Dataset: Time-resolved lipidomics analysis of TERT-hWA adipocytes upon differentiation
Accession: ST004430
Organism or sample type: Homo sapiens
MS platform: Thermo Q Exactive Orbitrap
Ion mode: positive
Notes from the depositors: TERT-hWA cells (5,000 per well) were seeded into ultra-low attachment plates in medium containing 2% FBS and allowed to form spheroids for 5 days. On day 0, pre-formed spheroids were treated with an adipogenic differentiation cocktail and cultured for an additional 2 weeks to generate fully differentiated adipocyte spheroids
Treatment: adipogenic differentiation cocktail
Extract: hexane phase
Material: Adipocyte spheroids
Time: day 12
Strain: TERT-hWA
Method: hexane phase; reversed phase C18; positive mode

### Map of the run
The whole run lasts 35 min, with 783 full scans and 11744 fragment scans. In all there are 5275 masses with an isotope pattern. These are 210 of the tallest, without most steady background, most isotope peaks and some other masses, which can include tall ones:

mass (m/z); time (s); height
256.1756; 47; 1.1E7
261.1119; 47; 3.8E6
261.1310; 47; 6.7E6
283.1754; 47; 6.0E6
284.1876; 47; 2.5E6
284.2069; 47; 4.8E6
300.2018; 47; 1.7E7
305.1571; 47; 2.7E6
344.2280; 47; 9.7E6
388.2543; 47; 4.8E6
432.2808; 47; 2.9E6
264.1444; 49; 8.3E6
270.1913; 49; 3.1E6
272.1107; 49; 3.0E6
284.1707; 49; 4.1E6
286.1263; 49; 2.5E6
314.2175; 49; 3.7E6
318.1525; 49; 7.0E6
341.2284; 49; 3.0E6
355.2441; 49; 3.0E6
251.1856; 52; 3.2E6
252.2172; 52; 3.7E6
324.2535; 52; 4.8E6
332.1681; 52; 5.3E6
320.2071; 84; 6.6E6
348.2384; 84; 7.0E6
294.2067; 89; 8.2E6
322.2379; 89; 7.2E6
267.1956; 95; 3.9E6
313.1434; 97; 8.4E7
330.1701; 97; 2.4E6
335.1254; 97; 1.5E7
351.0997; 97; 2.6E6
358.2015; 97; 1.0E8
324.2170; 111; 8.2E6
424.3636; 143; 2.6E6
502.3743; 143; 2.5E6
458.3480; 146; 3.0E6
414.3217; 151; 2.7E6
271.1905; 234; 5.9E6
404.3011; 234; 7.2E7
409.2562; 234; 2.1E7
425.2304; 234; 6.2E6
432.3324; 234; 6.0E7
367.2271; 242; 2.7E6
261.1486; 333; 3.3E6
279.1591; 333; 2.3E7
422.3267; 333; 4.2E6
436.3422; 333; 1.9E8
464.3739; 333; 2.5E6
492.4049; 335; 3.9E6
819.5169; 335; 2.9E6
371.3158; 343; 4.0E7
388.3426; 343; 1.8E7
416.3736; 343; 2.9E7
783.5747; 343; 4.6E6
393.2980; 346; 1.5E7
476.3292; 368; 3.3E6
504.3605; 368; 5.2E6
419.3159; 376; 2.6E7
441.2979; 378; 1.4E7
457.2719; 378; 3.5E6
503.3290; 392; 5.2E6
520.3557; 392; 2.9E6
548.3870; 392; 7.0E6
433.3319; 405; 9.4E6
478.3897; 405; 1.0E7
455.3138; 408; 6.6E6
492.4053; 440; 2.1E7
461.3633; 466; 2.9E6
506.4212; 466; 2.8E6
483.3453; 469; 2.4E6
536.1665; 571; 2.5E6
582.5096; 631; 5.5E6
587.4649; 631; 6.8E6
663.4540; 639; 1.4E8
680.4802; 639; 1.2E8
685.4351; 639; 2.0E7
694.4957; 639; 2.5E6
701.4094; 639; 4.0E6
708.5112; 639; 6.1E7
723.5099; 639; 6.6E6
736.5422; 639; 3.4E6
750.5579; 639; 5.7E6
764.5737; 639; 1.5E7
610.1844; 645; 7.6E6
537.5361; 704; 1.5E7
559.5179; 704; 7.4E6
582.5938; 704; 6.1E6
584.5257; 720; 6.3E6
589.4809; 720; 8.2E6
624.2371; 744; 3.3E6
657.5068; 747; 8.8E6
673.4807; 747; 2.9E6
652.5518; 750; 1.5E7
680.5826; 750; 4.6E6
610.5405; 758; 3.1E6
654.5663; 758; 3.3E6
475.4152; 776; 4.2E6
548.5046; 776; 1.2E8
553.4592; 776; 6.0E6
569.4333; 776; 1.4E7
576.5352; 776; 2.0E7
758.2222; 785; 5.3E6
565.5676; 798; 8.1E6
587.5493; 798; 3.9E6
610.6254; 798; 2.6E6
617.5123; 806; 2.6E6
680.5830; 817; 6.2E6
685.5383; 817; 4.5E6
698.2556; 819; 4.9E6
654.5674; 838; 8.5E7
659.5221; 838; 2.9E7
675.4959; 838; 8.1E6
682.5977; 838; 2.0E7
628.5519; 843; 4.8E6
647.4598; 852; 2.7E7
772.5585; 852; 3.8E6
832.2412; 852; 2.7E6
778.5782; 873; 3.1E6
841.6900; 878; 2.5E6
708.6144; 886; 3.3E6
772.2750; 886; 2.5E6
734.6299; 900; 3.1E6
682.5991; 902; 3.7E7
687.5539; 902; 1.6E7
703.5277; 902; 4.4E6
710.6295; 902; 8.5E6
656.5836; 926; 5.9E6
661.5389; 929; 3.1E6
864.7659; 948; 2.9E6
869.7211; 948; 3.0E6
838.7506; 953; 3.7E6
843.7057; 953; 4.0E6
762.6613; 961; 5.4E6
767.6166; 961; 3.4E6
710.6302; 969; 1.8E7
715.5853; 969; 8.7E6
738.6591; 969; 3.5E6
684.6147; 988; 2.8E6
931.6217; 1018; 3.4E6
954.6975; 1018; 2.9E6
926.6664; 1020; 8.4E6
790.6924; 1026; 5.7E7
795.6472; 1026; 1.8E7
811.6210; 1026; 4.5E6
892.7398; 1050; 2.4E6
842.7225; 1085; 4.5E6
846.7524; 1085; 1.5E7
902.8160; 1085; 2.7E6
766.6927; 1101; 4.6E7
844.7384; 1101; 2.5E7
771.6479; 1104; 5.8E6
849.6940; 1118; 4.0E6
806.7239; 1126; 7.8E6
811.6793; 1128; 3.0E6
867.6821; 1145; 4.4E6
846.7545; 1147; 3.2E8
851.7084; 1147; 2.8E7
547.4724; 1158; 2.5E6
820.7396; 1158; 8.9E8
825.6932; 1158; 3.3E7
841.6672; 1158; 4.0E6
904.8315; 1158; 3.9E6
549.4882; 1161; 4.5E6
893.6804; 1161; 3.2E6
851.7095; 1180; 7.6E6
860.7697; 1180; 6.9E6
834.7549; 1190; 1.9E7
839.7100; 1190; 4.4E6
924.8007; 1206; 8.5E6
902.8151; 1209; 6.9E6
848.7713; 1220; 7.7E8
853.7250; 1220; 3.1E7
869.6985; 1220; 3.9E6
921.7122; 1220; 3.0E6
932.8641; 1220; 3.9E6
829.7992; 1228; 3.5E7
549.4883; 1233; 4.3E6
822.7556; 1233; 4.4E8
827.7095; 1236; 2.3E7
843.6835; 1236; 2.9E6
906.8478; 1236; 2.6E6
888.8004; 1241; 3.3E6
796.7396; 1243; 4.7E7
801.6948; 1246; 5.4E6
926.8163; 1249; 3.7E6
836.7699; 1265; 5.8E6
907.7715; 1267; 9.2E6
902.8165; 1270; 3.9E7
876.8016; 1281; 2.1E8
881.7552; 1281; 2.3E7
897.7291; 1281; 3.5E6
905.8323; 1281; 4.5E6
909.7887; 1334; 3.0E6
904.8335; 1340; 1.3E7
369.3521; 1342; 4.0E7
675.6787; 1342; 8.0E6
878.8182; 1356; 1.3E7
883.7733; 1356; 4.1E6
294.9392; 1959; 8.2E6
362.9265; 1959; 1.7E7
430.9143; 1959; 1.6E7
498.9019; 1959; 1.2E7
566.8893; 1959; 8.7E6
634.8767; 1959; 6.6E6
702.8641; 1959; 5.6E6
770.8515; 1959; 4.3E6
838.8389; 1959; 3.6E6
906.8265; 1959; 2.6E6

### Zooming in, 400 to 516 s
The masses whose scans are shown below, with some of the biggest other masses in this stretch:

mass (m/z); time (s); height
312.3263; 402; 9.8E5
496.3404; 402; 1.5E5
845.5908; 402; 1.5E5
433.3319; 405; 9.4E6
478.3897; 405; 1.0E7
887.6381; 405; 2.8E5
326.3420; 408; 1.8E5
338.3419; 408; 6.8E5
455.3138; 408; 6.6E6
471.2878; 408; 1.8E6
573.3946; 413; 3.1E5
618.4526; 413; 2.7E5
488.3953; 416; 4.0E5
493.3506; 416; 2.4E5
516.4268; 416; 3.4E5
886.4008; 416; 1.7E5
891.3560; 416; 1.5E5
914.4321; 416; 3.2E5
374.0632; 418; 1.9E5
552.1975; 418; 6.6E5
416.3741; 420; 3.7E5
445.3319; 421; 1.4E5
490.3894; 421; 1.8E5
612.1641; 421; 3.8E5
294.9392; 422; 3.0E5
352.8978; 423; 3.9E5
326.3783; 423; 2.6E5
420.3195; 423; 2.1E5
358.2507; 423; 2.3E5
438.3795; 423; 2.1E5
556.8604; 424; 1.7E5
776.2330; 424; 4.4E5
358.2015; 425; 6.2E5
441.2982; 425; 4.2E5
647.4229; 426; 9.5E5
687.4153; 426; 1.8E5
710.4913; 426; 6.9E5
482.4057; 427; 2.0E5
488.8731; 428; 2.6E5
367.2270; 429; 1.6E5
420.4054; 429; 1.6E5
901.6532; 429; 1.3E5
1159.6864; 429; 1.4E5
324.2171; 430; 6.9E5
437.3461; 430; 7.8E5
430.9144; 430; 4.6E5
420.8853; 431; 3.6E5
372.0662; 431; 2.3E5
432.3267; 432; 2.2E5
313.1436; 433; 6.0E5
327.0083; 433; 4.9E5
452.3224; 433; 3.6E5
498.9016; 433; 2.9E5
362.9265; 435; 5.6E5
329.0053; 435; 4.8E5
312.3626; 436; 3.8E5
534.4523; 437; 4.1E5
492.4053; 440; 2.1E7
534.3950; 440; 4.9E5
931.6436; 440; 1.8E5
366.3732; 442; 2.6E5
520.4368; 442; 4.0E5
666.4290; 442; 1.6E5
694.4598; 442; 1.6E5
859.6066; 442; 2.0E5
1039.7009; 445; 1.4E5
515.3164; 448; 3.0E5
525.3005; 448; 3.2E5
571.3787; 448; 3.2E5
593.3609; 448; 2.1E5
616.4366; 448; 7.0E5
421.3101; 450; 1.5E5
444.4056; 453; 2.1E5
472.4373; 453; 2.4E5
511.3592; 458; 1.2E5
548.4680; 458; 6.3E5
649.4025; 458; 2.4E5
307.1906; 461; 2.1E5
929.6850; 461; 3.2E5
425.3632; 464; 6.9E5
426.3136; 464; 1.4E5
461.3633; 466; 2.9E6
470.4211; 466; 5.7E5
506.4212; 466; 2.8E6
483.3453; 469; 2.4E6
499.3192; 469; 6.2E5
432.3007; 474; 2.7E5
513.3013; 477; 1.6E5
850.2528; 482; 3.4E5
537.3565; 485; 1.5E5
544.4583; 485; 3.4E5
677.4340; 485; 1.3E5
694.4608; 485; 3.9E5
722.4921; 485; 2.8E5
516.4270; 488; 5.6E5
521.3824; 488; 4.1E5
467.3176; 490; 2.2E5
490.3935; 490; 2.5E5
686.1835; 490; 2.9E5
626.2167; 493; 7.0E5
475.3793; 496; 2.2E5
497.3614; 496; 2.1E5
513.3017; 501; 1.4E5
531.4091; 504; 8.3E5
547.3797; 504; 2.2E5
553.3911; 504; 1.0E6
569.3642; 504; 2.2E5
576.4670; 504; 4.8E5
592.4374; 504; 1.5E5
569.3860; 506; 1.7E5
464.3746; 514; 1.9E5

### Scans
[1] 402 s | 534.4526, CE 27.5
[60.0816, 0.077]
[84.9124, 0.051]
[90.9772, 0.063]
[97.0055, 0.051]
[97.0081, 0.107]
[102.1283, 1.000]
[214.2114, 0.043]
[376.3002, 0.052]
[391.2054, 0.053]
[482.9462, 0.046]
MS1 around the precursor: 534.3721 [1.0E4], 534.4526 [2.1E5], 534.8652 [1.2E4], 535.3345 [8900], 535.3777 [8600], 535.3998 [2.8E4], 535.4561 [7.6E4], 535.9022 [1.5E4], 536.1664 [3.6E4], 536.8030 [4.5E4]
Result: Formula candidates: C33H60NO4+, score 0.41. Fragments with one fitting formula: 102.1283 C6H16N+, 60.0816 C3H10N+.

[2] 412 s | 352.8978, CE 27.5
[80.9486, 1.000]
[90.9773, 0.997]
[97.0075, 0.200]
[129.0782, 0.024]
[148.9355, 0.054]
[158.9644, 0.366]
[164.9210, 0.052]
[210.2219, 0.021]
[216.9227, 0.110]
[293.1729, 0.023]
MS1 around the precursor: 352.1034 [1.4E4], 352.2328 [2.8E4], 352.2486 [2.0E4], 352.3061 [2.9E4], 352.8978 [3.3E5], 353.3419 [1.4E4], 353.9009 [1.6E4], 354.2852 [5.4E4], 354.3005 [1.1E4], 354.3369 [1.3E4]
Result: Likely inorganic or metal-containing ion. Estimated probability 0.80.

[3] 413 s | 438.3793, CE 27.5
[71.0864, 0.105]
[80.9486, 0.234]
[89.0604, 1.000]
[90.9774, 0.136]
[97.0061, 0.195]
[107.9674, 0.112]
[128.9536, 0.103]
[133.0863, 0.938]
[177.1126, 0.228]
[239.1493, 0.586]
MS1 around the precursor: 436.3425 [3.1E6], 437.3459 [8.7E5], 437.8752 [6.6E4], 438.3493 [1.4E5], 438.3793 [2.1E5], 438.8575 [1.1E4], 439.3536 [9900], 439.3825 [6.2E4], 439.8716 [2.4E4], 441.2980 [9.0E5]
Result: Ion C23H52NO6+, likely [M+NH4]+ of C23H48O6; structure open. Estimated probability 0.89. Class: Organooxygen compounds.
Fragment ions: 239.1493 = C10H23O6+; 71.0864 = C5H11+

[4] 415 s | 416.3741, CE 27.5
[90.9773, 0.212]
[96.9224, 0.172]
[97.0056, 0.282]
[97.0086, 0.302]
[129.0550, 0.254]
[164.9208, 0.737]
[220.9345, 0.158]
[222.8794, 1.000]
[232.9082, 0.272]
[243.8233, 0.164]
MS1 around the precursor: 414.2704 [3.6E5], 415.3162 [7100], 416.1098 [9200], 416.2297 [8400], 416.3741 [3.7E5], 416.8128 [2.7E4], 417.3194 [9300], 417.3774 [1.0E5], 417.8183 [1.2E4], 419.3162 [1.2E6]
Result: Tentative composition C24H50NO4+. A better scan would help confirm this. Some main peaks are unassigned, so the spectrum may be mixed.

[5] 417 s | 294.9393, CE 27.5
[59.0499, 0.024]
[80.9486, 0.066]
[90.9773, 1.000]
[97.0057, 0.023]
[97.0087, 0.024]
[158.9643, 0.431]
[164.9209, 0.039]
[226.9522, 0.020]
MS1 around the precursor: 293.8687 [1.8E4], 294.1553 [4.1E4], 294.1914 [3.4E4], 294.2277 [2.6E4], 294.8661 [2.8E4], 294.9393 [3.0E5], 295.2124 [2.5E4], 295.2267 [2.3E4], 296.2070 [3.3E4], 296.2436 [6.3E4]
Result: Likely salt cluster ion. Estimated probability 0.80.

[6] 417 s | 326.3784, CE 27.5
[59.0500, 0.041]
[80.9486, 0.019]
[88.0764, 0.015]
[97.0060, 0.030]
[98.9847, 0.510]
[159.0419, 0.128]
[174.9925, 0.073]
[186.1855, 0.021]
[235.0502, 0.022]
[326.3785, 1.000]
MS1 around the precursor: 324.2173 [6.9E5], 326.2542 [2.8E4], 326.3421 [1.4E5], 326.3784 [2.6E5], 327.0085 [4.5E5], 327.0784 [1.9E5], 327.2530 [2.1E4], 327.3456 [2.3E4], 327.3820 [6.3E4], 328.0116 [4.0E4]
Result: Tentative composition C22H48N+. The call may need more than this one scan.

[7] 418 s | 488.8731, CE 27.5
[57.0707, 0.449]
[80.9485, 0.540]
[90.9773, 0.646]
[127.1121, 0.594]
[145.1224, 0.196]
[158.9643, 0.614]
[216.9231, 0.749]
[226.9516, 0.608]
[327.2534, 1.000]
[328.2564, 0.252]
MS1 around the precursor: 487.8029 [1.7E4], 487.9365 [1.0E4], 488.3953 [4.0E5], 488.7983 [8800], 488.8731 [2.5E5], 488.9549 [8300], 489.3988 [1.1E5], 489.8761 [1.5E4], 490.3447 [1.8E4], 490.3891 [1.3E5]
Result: Likely inorganic or metal-containing ion. Estimated probability 0.80. The spectrum may be mixed.

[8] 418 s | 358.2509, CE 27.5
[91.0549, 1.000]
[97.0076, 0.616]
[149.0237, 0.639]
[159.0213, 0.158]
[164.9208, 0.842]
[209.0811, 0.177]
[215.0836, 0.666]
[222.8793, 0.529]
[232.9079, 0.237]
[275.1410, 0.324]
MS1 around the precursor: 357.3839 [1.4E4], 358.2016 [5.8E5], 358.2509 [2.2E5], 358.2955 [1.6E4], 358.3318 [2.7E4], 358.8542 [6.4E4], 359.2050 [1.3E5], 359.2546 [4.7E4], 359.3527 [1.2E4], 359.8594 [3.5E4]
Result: Fragments with one fitting formula: 91.0549 C7H7+. The spectrum may be mixed.

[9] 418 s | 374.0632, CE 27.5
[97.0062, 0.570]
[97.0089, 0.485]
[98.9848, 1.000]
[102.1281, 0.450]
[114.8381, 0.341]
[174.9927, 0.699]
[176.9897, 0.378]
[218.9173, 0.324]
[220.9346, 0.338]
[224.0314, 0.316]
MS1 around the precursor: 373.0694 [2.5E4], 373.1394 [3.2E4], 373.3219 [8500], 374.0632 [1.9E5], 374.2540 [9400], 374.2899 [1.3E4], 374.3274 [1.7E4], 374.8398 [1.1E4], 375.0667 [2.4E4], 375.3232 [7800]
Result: Likely inorganic or metal-containing ion. A better scan would help confirm this. Estimated probability 0.78.

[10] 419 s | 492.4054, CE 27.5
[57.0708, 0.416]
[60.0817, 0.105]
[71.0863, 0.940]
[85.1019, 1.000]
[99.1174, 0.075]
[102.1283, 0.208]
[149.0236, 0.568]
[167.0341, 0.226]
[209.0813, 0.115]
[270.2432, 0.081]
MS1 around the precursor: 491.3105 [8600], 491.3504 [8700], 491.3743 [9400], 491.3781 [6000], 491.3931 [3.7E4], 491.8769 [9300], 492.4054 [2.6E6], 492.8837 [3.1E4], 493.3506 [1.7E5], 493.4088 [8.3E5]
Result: Tentative composition C30H54NO4+. Estimated probability 0.72.
Fragment ions: 270.2432 = C16H32NO2+; 209.0813 = C11H13O4+; 167.0341 = C8H7O4+; 149.0236 = C8H5O3+; 99.1174 = C7H15+; 85.1019 = C6H13+; 71.0863 = C5H11+; 57.0708 = C4H9+

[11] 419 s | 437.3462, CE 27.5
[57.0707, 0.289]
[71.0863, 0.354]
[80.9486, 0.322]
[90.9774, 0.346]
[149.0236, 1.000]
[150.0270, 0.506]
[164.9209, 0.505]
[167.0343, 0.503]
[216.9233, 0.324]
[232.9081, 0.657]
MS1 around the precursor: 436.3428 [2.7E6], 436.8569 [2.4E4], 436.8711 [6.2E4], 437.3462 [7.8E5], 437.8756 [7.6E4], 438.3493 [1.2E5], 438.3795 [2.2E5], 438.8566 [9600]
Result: The ion is C26H46NO4+. The selected precursor is its M+1 isotope peak.

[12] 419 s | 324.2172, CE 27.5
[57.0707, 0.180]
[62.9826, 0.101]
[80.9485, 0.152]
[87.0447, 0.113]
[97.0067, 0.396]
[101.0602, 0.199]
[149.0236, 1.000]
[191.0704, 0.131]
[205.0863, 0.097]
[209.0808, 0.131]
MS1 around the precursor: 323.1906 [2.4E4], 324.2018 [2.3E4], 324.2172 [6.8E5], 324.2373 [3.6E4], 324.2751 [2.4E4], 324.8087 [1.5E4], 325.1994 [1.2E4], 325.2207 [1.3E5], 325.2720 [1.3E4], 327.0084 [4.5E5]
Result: Ion C18H30NO4+, likely [M+NH4]+ of C18H26O4; structure open. Estimated probability 0.72.
Fragment ions: 209.0808 = C11H13O4+; 149.0236 = C8H5O3+; 101.0602 = C5H9O2+; 87.0447 = C4H7O2+; 57.0707 = C4H9+
Structure candidates for C18H26O4 [M+NH4]+, most likely first: 2-O-heptyl 1-O-propyl benzene-1,2-dicarboxylate, CCCCCCCOC(=O)c1ccccc1C(=O)OCCC 0.16; CCCOC(=O)c1ccccc1C(=O)OC(C(C)C)C(C)C 0.06; 4-O-heptyl 1-O-propyl benzene-1,4-dicarboxylate, CCCCCCCOC(=O)c1ccc(C(=O)OCCC)cc1 0.05; 3-O-heptyl 1-O-propyl benzene-1,3-dicarboxylate, CCCCCCCOC(=O)c1cccc(C(=O)OCCC)c1 0.03; not listed 0.70

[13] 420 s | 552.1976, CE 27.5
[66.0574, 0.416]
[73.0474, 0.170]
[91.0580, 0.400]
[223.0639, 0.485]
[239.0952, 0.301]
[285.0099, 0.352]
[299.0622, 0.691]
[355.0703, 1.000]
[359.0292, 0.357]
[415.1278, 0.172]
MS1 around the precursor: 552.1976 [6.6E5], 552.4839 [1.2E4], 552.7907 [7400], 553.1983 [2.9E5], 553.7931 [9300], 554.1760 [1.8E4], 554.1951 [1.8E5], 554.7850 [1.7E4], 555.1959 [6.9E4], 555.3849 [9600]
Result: Likely siloxane background ion. Estimated probability 0.95.

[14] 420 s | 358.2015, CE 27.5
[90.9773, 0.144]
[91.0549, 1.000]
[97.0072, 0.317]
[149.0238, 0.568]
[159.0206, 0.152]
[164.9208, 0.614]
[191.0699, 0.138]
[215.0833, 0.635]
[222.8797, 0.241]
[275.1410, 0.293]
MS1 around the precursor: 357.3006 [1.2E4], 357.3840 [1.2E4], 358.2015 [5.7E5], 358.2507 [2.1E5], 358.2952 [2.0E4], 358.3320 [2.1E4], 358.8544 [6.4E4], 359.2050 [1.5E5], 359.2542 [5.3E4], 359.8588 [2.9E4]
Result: Tentative composition C21H28NO4+. A better scan would help confirm this. Some main peaks are unassigned, so the spectrum may be mixed.

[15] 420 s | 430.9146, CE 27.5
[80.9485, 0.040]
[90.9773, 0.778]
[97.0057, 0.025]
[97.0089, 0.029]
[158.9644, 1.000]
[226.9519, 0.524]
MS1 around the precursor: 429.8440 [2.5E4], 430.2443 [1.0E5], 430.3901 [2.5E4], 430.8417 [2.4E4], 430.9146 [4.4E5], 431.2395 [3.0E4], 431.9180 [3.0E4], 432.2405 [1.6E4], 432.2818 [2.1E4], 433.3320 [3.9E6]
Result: Likely salt cluster ion. Estimated probability 0.84.

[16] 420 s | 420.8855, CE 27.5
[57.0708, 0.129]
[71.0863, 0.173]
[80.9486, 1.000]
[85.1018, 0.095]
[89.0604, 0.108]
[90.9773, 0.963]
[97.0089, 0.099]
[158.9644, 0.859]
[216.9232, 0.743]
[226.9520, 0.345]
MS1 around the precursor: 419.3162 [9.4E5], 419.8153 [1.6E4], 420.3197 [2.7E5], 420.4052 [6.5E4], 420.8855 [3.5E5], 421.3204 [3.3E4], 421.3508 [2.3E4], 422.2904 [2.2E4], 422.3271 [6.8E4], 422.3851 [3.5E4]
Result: Likely inorganic or metal-containing ion. Estimated probability 0.80.

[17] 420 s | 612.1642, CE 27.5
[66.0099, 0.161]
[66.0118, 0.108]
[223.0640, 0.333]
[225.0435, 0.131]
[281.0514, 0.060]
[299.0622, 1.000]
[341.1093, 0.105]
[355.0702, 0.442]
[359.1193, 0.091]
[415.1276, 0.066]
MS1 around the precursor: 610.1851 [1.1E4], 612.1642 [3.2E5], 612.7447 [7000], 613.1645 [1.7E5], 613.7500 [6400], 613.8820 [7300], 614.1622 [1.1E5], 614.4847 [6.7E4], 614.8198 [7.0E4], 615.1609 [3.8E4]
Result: Likely siloxane background ion. Estimated probability 0.95.

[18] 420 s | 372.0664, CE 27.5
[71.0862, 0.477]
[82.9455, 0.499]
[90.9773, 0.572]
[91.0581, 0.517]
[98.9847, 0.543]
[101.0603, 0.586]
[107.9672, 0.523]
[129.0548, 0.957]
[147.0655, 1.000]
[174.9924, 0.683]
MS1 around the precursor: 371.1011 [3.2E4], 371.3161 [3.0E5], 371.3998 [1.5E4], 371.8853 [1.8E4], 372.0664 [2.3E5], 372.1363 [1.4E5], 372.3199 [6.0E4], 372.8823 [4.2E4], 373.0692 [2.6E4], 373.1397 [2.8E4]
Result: Fragments with one fitting formula: 101.0603 C5H9O2+, 71.0862 C5H11+. The spectrum may be mixed.

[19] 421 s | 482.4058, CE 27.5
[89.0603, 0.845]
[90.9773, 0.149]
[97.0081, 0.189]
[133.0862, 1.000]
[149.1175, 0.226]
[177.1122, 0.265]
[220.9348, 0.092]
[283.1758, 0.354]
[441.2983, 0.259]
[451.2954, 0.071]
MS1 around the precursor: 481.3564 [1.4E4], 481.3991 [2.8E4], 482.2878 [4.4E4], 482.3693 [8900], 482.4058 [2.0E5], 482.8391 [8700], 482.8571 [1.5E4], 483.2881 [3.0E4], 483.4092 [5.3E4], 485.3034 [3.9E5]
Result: Ion C25H56NO7+, likely [M+NH4]+ of C25H52O7; structure open. Estimated probability 0.87.
Fragment ions: 283.1758 = C12H27O7+; 149.1175 = C7H17O3+
Structure candidates for C25H52O7 [M+NH4]+, most likely first: CCCCCCCCCCCCCOCCOCCOCCOCCOCCOCCO 0.27; CCCCCCCCCCCC(C)OCCOCCOCCOCCOCCOCCO (in silico) 0.08; not listed 0.65

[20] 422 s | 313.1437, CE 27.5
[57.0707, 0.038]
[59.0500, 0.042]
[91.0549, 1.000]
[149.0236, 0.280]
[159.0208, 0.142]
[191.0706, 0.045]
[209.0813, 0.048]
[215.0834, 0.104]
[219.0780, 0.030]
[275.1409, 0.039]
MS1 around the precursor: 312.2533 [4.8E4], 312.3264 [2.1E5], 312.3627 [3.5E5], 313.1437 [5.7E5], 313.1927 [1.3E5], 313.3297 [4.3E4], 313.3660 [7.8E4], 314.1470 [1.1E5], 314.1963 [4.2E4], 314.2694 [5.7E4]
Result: Likely Benzyl butyl phthalate, CCCCOC(=O)c1ccccc1C(=O)OCc1ccccc1 or a close isomer (C19H20O4, [M+H]+). Estimated probability 0.83.
Fragment ions: 209.0813 = C11H13O4+; 191.0706 = C11H11O3+; 149.0236 = C8H5O3+; 91.0549 = C7H7+; 59.0500 = C3H7O+

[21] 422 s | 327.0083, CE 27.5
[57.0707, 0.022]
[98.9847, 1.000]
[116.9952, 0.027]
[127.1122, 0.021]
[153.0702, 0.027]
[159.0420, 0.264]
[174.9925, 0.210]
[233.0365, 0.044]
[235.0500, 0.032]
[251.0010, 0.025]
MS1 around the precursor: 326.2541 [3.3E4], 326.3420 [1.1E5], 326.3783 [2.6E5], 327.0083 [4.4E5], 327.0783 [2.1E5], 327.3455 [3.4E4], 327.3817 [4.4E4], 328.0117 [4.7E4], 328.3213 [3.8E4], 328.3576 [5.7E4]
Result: Tentative composition C9H19Cl3O4P+.

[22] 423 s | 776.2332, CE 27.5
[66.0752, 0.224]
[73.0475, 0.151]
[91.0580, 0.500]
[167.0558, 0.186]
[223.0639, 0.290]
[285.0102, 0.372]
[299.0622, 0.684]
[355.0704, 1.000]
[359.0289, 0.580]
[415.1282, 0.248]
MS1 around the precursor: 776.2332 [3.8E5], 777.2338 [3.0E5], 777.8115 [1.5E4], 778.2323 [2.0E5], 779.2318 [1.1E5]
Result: Likely siloxane background ion. Estimated probability 0.95.

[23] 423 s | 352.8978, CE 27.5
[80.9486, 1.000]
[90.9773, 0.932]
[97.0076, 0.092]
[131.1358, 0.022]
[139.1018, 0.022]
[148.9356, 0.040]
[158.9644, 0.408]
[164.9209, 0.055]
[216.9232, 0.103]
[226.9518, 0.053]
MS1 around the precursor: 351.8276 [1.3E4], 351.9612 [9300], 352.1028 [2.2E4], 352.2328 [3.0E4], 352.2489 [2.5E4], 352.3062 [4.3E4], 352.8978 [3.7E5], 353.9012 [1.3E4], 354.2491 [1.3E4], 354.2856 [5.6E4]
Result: Likely inorganic or metal-containing ion. Estimated probability 0.80.

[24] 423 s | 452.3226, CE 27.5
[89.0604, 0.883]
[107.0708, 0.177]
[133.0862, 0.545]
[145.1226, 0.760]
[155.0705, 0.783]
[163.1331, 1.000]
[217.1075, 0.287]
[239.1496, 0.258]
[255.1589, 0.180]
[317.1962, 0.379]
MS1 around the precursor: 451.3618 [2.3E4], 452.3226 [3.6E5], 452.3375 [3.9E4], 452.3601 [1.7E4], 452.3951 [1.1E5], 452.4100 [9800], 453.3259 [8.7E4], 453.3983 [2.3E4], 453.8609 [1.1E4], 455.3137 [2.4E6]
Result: Likely Bis[2-(2-butoxyethoxy)ethyl] hexandioate, CCCCOCCOCCOC(=O)CCCCC(=O)OCCOCCOCCCC (C22H42O8, [M+NH4]+). Estimated probability 0.72.
Fragment ions: 239.1496 = C10H23O6+; 217.1075 = C10H17O5+; 163.1331 = C8H19O3+ (piece *OCCOCCOCCCC); 155.0705 = C8H11O3+; 145.1226 = C8H17O2+ (piece *CCOCCOCCCC); 133.0862 = C6H13O3+; 107.0708 = C4H11O3+; 89.0604 = C4H9O2+
Structure candidates for C22H42O8 [M+NH4]+, most likely first: Bis[2-(2-butoxyethoxy)ethyl] hexandioate, CCCCOCCOCCOC(=O)CCCCC(=O)OCCOCCOCCCC 0.72; not listed 0.28

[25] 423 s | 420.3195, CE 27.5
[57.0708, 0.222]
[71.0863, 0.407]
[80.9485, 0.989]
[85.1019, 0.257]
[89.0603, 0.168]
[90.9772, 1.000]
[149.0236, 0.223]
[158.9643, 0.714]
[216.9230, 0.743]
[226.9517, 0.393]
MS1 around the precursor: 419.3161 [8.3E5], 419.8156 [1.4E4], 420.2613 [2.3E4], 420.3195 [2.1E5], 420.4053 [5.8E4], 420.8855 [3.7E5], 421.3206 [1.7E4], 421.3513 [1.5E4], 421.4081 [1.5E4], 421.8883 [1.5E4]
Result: The ion is C26H43O4+. The selected precursor is its M+1 isotope peak.

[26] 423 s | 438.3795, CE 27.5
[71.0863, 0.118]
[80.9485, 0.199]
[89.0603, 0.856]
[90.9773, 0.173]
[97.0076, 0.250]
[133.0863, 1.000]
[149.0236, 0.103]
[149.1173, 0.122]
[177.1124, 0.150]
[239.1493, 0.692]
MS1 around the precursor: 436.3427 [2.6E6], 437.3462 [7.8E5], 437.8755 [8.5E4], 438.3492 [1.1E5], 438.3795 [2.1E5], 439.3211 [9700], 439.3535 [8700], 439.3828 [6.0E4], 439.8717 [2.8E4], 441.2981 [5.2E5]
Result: Ion C23H52NO6+, likely [M+NH4]+ of C23H48O6; structure open. Estimated probability 0.89.
Fragment ions: 239.1493 = C10H23O6+; 149.1173 = C7H17O3+; 71.0863 = C5H11+

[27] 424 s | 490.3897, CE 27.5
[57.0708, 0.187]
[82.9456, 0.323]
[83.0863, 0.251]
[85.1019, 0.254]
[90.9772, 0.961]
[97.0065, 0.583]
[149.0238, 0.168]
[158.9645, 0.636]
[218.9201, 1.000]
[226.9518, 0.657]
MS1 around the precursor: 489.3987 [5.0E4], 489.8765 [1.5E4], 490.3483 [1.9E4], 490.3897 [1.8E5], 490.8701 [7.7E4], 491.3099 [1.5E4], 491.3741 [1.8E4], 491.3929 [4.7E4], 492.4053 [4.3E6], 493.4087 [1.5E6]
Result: Fragments with one fitting formula: 85.1019 C6H13+, 83.0863 C6H11+, 57.0708 C4H9+.

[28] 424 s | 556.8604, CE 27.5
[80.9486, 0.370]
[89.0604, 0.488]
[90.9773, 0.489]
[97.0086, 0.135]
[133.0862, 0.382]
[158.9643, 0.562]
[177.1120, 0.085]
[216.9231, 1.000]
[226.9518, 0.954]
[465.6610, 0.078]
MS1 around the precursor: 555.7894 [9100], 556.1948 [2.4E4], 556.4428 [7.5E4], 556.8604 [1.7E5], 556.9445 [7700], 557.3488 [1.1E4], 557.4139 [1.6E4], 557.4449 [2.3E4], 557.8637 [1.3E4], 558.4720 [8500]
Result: Likely inorganic or metal-containing ion. Estimated probability 0.80.

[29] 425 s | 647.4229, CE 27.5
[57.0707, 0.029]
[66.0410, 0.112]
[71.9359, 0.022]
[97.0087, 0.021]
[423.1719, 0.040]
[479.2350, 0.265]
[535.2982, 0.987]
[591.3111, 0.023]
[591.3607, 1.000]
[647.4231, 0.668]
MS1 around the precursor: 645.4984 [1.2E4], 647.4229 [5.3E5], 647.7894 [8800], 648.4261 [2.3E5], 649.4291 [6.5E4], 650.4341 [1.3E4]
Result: Formula candidates: C30H63O14+, score 0.74; C43H55N2O3+, score 0.11. The first would be C30H62O14 as [M+H]+. Assuming C30H63O14+: fragment formulas: 591.3607 C26H55O14+, 535.2982 C22H47O14+, 479.2350 C18H39O14+. Losses from the precursor: C4H8 to 591.3607.

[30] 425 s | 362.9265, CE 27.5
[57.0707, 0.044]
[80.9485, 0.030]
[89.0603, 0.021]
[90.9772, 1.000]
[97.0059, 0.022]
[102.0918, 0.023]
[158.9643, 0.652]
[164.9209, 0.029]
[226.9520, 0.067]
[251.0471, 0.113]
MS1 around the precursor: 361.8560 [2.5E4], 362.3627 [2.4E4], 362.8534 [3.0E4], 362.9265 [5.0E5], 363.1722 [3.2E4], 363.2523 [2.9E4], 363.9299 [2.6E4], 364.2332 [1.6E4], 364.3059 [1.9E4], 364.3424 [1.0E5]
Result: Likely salt cluster ion. Estimated probability 0.94.

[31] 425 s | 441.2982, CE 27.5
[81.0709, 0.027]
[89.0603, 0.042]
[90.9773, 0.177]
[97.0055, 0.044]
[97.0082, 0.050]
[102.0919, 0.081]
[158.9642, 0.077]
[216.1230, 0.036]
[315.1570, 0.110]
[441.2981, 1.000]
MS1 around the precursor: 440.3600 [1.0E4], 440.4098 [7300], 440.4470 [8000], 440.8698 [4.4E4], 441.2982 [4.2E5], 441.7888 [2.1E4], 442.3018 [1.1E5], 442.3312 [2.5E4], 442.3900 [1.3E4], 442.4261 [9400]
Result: The ion is C26H42NaO4+.

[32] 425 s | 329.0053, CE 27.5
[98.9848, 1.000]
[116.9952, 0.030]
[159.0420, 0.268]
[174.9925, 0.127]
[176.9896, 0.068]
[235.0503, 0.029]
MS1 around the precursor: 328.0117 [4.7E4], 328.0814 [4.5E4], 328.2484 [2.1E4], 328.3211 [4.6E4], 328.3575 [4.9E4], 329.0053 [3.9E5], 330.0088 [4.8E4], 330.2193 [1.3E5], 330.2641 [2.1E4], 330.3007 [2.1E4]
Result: Tentative composition C9H19Cl3O4P+. The selected precursor is its M+2 isotope peak.

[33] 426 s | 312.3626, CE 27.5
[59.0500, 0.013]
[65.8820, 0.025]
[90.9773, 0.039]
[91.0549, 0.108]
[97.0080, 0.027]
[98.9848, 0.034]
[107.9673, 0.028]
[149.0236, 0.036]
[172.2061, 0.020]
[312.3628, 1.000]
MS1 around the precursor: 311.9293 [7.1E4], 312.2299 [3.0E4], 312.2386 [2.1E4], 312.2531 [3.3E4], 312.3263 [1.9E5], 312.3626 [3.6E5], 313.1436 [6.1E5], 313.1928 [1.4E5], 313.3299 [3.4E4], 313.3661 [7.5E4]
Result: Fragments with one fitting formula: 172.2061 C11H26N+, 91.0549 C7H7+, 59.0500 C3H7O+. The spectrum may be mixed.

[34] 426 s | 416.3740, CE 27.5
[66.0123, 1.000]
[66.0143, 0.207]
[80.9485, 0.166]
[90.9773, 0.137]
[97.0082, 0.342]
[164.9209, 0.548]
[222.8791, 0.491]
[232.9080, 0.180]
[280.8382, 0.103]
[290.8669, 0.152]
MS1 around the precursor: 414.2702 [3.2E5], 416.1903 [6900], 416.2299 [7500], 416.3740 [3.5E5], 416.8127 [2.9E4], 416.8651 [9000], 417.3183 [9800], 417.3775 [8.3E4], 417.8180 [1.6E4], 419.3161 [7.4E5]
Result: Tentative composition C24H50NO4+. A better scan would help confirm this. Some main peaks are unassigned, so the spectrum may be mixed.

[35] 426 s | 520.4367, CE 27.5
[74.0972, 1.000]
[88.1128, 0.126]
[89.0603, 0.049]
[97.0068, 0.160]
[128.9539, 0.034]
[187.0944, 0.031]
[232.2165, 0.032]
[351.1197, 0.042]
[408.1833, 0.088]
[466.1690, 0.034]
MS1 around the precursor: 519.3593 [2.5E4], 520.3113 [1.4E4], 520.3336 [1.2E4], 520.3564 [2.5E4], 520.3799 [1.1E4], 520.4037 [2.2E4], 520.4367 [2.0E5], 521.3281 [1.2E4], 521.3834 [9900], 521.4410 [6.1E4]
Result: Formula candidates: C32H58NO4+, score 0.83. Assuming C32H58NO4+: fragments: 88.1128 C5H14N+, 74.0972 C4H12N+.

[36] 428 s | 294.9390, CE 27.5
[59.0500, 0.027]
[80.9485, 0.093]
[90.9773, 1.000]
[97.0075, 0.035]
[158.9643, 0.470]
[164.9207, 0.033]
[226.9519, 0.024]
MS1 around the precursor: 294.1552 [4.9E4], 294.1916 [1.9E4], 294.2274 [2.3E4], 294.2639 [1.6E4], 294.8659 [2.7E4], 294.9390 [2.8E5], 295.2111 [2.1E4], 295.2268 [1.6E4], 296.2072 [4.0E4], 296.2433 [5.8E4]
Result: Likely salt cluster ion. Estimated probability 0.80.

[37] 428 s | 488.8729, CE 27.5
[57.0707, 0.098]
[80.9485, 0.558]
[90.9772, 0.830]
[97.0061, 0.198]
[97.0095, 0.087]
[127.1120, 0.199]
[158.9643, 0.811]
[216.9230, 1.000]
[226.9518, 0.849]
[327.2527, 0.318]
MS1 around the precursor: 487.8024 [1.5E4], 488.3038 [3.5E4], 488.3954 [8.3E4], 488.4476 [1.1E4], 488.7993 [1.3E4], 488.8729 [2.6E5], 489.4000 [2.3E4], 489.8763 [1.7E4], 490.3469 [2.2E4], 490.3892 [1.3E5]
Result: Likely inorganic or metal-containing ion. Estimated probability 0.80.

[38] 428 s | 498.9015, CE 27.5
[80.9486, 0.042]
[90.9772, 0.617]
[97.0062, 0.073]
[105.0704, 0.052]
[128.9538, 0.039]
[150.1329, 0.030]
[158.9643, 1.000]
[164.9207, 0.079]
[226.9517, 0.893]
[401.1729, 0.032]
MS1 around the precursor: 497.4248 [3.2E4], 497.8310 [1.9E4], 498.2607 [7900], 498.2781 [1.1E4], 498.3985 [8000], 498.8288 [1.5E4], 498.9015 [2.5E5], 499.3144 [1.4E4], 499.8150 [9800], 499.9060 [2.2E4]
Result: Likely salt cluster ion. Estimated probability 0.96.

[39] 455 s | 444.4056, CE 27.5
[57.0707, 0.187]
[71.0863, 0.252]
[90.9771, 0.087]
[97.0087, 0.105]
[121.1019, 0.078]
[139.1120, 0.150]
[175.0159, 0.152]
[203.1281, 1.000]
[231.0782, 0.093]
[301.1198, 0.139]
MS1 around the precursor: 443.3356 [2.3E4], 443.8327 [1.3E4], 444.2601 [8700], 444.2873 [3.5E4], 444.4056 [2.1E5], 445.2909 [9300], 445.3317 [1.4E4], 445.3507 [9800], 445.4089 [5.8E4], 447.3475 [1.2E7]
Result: The ion is C26H54NO4+. Estimated probability 0.92.
Fragment ions: 203.1281 = C10H19O4+; 139.1120 = C9H15O+; 121.1019 = C9H13+; 71.0863 = C5H11+; 57.0707 = C4H9+

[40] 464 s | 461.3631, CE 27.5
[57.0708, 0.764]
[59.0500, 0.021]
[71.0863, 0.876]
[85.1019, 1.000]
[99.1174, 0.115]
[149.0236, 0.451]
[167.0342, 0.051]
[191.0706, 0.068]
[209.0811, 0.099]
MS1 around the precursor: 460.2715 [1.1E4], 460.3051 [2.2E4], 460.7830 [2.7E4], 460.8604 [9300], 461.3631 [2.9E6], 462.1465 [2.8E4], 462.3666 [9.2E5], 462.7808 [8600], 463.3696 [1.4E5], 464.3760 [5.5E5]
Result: The ion is C29H49O4+. Estimated probability 1.00. Class: Benzene and substituted derivatives.
Fragment ions: 209.0811 = C11H13O4+; 191.0706 = C11H11O3+; 167.0342 = C8H7O4+; 149.0236 = C8H5O3+; 99.1174 = C7H15+; 85.1019 = C6H13+; 71.0863 = C5H11+; 57.0708 = C4H9+

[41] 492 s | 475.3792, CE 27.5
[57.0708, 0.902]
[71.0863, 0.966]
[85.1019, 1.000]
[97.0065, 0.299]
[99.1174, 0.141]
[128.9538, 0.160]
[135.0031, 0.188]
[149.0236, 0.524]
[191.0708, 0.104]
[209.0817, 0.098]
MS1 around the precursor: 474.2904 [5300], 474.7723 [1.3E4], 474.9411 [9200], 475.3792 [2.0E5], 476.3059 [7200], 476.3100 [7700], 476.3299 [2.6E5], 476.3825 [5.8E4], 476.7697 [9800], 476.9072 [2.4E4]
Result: The ion is C30H51O4+. Estimated probability 1.00. Class: Benzene and substituted derivatives.
Fragment ions: 209.0817 = C11H13O4+; 191.0708 = C11H11O3+; 149.0236 = C8H5O3+; 99.1174 = C7H15+; 85.1019 = C6H13+; 71.0863 = C5H11+; 57.0708 = C4H9+

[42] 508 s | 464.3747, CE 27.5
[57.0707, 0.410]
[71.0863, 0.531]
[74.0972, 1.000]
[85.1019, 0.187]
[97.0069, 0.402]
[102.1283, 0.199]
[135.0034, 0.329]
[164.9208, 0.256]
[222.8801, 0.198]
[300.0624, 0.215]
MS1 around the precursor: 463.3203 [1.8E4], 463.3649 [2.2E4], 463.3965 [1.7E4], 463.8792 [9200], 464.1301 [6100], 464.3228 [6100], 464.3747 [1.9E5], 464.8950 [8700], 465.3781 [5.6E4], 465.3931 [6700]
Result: Tentative composition C28H50NO4+. Some main peaks are unassigned, so the spectrum may be mixed.

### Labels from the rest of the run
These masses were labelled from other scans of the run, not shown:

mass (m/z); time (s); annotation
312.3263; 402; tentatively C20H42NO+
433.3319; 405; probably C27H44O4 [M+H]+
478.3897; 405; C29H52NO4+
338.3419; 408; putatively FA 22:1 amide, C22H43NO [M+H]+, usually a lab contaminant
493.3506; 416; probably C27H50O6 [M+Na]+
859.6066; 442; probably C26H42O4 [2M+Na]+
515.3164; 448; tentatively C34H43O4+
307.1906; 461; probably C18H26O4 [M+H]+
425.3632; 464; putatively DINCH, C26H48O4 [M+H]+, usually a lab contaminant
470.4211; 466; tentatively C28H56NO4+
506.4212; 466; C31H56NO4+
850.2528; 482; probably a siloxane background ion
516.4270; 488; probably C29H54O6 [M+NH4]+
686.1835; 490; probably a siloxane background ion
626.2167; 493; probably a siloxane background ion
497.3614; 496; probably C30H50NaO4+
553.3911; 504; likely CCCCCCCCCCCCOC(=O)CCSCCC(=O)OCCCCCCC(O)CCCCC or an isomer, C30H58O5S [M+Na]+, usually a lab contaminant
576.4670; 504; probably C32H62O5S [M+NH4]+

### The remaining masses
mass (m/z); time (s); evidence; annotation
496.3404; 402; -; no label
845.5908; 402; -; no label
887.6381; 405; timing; probably [2M+Na]+ of the molecule that gives 433.3319 (C27H44O4)
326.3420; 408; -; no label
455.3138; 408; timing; probably [M+Na]+ of the molecule that gives 433.3319 (C27H44O4)
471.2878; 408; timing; probably [M+K]+ of the molecule that gives 433.3319 (C27H44O4)
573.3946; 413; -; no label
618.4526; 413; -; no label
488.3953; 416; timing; probably [M+NH4]+ of the molecule that gives 493.3506 (C27H50O6)
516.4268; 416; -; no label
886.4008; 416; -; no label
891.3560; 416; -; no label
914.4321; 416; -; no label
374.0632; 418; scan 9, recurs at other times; probably an inorganic or metal-containing ion (perhaps background, or a peak's tail)
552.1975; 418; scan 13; probably a siloxane background ion
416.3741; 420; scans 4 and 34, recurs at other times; tentatively C24H50NO4+ (the spectrum may be mixed) (perhaps background, or a peak's tail)
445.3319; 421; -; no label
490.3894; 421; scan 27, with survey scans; probably an isotope peak of 488.3953
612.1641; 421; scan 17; probably a siloxane background ion
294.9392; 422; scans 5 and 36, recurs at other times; probably a salt cluster ion (perhaps background, or a peak's tail)
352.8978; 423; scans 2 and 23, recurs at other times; probably an inorganic or metal-containing ion (perhaps background, or a peak's tail)
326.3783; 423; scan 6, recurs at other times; tentatively C22H48N+ (perhaps background, or a peak's tail)
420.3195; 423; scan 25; perhaps an isotope peak of C26H43O4+
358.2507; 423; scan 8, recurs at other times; no label (perhaps background, or a peak's tail)
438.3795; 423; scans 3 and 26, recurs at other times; probably C23H48O6 [M+NH4]+ (perhaps background, or a peak's tail)
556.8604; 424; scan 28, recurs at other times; probably an inorganic or metal-containing ion (perhaps background, or a peak's tail)
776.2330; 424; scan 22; probably a siloxane background ion
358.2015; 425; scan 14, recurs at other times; tentatively C21H28NO4+ (the spectrum may be mixed) (perhaps background, or a peak's tail)
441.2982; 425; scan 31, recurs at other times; probably C26H42NaO4+ (perhaps background, or a peak's tail)
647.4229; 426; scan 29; no label
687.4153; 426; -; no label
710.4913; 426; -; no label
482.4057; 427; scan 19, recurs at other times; probably C25H52O7 [M+NH4]+ (perhaps background, or a peak's tail)
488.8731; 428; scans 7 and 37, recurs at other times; probably an inorganic or metal-containing ion (perhaps background, or a peak's tail)
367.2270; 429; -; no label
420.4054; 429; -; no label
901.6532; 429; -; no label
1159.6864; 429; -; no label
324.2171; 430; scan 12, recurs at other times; probably C18H26O4 [M+NH4]+ (perhaps background, or a peak's tail)
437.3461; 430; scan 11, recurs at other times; perhaps an isotope peak of C26H46NO4+ (perhaps background, or a peak's tail)
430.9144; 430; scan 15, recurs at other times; probably a salt cluster ion (perhaps background, or a peak's tail)
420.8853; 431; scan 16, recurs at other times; probably an inorganic or metal-containing ion (perhaps background, or a peak's tail)
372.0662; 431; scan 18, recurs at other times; no label (perhaps background, or a peak's tail)
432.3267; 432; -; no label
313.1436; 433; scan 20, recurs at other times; likely Benzyl butyl phthalate or an isomer, C19H20O4 [M+H]+, usually a lab contaminant (perhaps background, or a peak's tail)
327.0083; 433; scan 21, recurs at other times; tentatively C9H19Cl3O4P+ (perhaps background, or a peak's tail)
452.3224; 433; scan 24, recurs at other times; likely Bis[2-(2-butoxyethoxy)ethyl] hexandioate, C22H42O8 [M+NH4]+, usually a lab contaminant (perhaps background, or a peak's tail)
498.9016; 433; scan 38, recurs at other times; probably a salt cluster ion (perhaps background, or a peak's tail)
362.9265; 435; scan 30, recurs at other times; probably a salt cluster ion (perhaps background, or a peak's tail)
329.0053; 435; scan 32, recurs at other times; perhaps an isotope peak of C9H19Cl3O4P+ (perhaps background, or a peak's tail)
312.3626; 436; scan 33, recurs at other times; no label (perhaps background, or a peak's tail)
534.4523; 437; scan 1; no label
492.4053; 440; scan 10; tentatively C30H54NO4+
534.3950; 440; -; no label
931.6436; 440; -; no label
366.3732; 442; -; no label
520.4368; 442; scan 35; no label
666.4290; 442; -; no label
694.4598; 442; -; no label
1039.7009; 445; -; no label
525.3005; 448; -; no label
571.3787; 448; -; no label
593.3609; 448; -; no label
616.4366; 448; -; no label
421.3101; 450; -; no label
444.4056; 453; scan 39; C26H54NO4+
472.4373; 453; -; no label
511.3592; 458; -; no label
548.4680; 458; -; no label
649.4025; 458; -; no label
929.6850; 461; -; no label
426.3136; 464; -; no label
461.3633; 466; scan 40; C29H49O4+, which with 483.3453 and 499.3192 fits [M+H]+ of C29H48O4
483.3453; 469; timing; probably [M+Na]+ of the molecule that gives 461.3633 (C29H48O4)
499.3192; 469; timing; probably [M+K]+ of the molecule that gives 461.3633 (C29H48O4)
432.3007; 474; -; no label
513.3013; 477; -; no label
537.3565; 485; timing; probably [M+K]+ of the molecule that gives 516.4270 (C29H54O6)
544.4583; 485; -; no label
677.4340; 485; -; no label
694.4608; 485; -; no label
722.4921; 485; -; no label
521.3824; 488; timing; probably [M+Na]+ of the molecule that gives 516.4270 (C29H54O6)
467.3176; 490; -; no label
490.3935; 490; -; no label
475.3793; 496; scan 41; C30H51O4+
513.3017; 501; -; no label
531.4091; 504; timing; probably [M+H]+ of the molecule that gives 553.3911 (likely CCCCCCCCCCCCOC(=O)CCSCCC(=O)OCCCCCCC(O)CCCCC or an isomer), usually a lab contaminant
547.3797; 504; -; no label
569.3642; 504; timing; probably [M+K]+ of the molecule that gives 553.3911 (likely CCCCCCCCCCCCOC(=O)CCSCCC(=O)OCCCCCCC(O)CCCCC or an isomer), usually a lab contaminant
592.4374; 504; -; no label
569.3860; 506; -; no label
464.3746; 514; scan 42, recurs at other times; tentatively C28H50NO4+ (the spectrum may be mixed) (perhaps background, or a peak's tail)

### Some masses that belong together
- At 405 s, 4 masses probably come from one molecule, C27H44O4: 433.3319 [M+H]+, 455.3138 [M+Na]+, 471.2878 [M+K]+ and 887.6381 [2M+Na]+.
- At 416 s, 2 masses probably come from one molecule, C27H50O6: 493.3506 [M+Na]+ and 488.3953 [M+NH4]+.
- At 466 s, 3 masses probably come from one molecule, C29H48O4: 461.3633 [M+H]+, 483.3453 [M+Na]+ and 499.3192 [M+K]+.
- At 488 s, 3 masses probably come from one molecule, C29H54O6: 516.4270 [M+NH4]+, 521.3824 [M+Na]+ and 537.3565 [M+K]+.
- At 504 s, 3 masses probably come from one molecule, likely CCCCCCCCCCCCOC(=O)CCSCCC(=O)OCCCCCCC(O)CCCCC or an isomer (C30H58O5S), usually a lab contaminant: 553.3911 [M+Na]+, 531.4091 [M+H]+ and 569.3642 [M+K]+.